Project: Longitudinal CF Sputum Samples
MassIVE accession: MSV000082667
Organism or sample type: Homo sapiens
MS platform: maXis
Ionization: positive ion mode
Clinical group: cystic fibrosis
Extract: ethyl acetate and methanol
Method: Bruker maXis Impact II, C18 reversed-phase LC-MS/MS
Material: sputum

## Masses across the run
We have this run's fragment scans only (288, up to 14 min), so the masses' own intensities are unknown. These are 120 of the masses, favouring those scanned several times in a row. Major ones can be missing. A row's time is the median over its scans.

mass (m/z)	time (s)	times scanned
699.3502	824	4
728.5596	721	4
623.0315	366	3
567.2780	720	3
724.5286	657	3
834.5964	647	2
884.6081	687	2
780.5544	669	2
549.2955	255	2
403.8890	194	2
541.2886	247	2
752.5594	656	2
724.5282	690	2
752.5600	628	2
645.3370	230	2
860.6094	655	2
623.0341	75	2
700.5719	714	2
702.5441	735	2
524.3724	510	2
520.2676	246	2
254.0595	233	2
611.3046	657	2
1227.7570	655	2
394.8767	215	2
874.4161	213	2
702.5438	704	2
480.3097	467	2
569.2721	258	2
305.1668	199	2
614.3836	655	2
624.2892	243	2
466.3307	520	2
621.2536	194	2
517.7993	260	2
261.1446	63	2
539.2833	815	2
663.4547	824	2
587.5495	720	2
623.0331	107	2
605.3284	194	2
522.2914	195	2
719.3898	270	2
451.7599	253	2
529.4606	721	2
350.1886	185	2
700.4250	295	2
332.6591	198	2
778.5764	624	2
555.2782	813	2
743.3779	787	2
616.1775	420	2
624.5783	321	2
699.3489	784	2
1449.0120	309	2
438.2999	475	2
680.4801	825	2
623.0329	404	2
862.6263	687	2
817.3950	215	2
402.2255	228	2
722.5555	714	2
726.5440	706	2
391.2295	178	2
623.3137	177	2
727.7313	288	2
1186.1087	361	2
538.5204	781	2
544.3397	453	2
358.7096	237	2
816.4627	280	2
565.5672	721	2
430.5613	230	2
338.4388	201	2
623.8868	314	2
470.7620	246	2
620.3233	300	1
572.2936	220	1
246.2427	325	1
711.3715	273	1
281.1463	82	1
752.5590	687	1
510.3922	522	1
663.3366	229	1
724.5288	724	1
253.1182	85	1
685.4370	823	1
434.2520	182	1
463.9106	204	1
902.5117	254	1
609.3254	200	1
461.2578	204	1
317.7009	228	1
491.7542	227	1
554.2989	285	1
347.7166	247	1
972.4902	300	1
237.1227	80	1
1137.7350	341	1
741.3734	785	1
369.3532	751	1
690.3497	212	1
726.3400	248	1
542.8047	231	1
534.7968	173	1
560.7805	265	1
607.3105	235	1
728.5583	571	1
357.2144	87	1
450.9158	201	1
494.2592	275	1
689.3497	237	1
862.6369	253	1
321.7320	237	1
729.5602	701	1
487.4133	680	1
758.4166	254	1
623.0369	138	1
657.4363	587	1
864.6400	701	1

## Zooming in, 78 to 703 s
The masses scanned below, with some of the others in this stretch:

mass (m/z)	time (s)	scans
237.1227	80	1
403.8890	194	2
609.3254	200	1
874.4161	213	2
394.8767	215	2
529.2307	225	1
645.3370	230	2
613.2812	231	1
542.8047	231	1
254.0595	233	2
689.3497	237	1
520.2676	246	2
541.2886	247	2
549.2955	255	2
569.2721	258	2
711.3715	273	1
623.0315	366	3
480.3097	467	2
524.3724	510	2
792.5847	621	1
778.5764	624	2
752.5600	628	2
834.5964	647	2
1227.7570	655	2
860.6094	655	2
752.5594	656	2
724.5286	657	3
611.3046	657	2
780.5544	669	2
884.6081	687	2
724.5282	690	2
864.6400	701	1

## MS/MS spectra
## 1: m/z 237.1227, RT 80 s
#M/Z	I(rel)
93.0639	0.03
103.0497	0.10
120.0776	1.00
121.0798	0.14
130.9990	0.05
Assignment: Likely formula C12H16N2O3 ([M+H]+, ion C12H17N2O3+).
Assigned peaks:
- 103.0497 = C3H7N2O2+

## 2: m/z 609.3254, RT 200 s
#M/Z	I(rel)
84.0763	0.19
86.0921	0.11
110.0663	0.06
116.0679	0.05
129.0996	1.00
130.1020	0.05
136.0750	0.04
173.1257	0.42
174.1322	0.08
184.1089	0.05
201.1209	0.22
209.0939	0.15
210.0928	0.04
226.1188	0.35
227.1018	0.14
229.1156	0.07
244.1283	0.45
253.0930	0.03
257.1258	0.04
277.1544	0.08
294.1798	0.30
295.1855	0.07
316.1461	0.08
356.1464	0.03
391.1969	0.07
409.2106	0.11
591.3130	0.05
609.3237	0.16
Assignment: Likely formula C28H44N6O9 ([M+H]+, ion C28H45N6O9+).
Chance of each structure for C28H44N6O9 [M+H]+:
- CC(C)CC(NC(=O)C(N)CO)C(=O)NC(CC(=O)O)C(=O)NC(CCCCN)C(=O)NC(Cc1ccccc1)C(=O)O (in silico) (0.07)
- CCC(C)C(NC(=O)C(N)CO)C(=O)NC(CC(=O)O)C(=O)NC(CCCCN)C(=O)NC(Cc1ccccc1)C(=O)O (in silico) (0.06)
- other (0.87)
Assigned peaks:
- 226.1188 = C10H16N3O3+
- 244.1283 = C10H18N3O4+
- 277.1544 = C15H21N2O3+
- 294.1798 = C15H24N3O3+
- 409.2106 = C19H29N4O6+
- 591.3130 = C28H43N6O8+
- 609.3237 = C28H45N6O9+ (precursor)

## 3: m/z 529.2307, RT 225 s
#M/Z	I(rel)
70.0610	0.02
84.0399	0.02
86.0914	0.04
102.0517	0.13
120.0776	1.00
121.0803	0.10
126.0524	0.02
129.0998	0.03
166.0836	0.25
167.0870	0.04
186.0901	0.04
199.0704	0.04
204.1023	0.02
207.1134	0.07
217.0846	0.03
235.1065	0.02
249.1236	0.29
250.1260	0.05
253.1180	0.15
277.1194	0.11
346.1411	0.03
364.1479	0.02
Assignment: Ion formula C26H33N4O8+; adduct and structure open.
Assigned peaks:
- 199.0704 = C8H11N2O4+
- 207.1134 = C11H15N2O2+
- 249.1236 = C13H17N2O3+
- 253.1180 = C12H17N2O4+

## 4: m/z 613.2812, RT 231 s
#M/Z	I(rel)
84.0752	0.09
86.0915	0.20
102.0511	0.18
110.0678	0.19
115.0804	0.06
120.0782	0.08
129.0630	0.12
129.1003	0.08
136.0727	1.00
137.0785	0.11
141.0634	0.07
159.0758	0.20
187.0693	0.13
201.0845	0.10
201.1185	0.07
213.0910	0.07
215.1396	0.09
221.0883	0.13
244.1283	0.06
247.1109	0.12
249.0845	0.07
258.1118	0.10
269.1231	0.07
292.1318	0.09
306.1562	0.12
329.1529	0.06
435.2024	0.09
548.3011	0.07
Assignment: Best ion formula, uncertain: C29H42N4NaO9+. This ion alone may not settle the call.
Assigned peaks:
- 110.0678 = C3H9N3Na+
- 120.0782 = C6H11NNa+
- 129.0630 = C3H10N2NaO2+
- 141.0634 = C4H10N2NaO2+
- 159.0758 = C6H11N2O3+
- 201.0845 = C6H14N2NaO4+
- 213.0910 = C14H13O2+

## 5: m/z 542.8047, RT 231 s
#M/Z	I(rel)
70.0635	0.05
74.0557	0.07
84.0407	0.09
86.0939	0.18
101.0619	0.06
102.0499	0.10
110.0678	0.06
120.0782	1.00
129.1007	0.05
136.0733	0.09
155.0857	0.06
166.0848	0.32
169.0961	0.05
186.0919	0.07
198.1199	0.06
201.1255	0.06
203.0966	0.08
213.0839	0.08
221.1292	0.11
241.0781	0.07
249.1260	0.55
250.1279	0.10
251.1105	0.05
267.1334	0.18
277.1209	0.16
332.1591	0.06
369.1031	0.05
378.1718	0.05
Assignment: By mass alone: 155.0857 C12H11+, 70.0635 C4H8N+.

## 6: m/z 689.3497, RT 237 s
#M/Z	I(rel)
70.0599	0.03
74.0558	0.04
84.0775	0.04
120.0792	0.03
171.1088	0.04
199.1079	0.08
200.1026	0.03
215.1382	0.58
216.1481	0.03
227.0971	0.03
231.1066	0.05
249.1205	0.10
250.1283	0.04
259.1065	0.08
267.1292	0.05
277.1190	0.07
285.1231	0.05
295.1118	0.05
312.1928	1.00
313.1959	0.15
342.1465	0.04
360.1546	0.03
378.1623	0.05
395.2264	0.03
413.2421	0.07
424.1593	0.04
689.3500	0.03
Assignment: Likely formula C33H48N6O10 ([M+H]+, ion C33H49N6O10+).
Chance of each structure for C33H48N6O10 [M+H]+:
- CC(C)C(NC(=O)C1CCCN1C(=O)C1CCCN1C(=O)C(NC(=O)C(Cc1ccccc1)NC(=O)C(N)CCC(=O)O)C(C)O)C(=O)O (in silico) (0.21)
- other (0.79)
Assigned peaks:
- 199.1079 = C9H15N2O3+
- 215.1382 = C10H19N2O3+
- 231.1066 = C8H15N4O4+
- 259.1065 = C14H15N2O3+
- 267.1292 = C8H19N4O6+
- 285.1231 = C16H17N2O3+
- 689.3500 = C33H49N6O10+ (precursor)

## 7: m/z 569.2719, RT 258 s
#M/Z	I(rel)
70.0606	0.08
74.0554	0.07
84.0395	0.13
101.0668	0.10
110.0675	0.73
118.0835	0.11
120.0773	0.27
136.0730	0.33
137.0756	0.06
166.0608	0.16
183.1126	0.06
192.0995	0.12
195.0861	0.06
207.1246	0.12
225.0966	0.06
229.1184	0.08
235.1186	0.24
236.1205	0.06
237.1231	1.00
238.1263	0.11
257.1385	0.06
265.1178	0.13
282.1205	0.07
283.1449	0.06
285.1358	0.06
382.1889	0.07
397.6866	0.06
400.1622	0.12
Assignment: Best ion formula, uncertain: C28H42KN4O6+. This ion alone may not settle the call.
Assigned peaks:
- 120.0773 = C3H10N3O2+
- 166.0608 = C7H8N3O2+
- 225.0966 = C9H13N4O3+
- 400.1622 = C19H27KN3O4+

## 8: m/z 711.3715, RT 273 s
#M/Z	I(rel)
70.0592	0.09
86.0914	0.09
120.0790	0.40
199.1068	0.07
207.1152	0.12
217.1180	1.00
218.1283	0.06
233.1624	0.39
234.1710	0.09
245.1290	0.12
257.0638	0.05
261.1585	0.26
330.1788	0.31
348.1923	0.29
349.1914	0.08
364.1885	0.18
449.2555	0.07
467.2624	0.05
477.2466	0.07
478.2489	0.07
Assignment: Likely formula C36H50N6O9 ([M+H]+, ion C36H51N6O9+). Likely class: Polypeptides.
Assigned peaks:
- 120.0790 = C8H10N+
- 199.1068 = C9H15N2O3+
- 207.1152 = C16H15+
- 218.1283 = C12H16N3O+
- 245.1290 = C14H17N2O2+
- 261.1585 = C15H21N2O2+
- 478.2489 = C19H36N5O9+

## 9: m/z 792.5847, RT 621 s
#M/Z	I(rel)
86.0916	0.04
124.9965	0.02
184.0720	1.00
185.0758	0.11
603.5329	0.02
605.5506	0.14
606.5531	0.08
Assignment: Level 3: PC O-38:6 | C46H82NO7P | [M+H]+. Sum composition; the individual chains are not resolved.
Assigned peaks:
- 184.0720 = C5H15NO4P+
- 605.5506 = C39H73O4+
- 606.5531 = C35H77NO4P+

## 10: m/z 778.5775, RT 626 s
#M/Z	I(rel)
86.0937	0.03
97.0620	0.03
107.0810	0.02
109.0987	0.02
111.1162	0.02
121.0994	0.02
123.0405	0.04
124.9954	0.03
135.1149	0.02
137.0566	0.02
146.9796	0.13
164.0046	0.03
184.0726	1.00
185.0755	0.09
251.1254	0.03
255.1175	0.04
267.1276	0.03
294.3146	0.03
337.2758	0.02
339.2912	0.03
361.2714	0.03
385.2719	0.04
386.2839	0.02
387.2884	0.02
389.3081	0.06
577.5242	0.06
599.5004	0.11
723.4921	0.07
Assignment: Likely formula C45H80NO7P ([M+H]+, ion C45H81NO7P+). This scan alone may not settle the call.
Assigned peaks:
- 184.0726 = C5H15NO4P+
- 255.1175 = C20H15+
- 599.5004 = C39H67O4+

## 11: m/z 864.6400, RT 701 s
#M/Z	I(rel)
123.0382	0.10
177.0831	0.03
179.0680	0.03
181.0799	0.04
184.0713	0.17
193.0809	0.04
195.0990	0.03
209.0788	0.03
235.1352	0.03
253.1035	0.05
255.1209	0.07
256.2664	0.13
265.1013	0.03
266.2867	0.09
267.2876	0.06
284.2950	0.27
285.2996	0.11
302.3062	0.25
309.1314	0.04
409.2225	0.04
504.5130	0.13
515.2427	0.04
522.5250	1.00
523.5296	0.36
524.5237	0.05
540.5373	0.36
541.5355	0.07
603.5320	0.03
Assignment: Likely formula C46H89NO13 ([M+H]+, ion C46H90NO13+).
Assigned peaks:
- 255.1209 = C13H19O5+
- 284.2950 = C18H38NO+
- 302.3062 = C18H40NO2+
- 504.5130 = C34H66NO+
- 522.5250 = C34H68NO2+
- 540.5373 = C34H70NO3+

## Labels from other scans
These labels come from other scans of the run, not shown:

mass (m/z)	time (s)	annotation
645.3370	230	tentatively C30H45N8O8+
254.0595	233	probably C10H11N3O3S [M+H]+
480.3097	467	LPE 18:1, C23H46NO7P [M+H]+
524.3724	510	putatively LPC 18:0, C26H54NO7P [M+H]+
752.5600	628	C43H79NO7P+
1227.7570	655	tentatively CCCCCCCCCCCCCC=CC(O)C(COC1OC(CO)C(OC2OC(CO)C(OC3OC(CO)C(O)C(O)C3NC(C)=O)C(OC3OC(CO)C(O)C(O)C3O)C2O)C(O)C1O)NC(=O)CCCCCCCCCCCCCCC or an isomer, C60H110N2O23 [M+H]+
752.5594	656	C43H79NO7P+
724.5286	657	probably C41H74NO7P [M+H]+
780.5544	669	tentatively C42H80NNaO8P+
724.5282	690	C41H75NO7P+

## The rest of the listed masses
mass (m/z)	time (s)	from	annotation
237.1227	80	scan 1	probably C12H16N2O3 [M+H]+
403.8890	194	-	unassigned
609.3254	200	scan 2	probably C28H44N6O9 [M+H]+
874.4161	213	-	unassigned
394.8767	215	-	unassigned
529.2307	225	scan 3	C26H33N4O8+
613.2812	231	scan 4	tentatively C29H42N4NaO9+
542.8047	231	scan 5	unassigned
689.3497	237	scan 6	probably C33H48N6O10 [M+H]+
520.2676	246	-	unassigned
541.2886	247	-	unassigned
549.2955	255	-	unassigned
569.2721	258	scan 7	tentatively C28H42KN4O6+
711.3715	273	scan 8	probably C36H50N6O9 [M+H]+
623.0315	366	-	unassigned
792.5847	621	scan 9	PC O-38:6, C46H82NO7P [M+H]+
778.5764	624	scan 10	probably C45H80NO7P [M+H]+
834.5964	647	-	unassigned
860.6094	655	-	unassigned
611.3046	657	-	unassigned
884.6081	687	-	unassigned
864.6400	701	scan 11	probably C46H89NO13 [M+H]+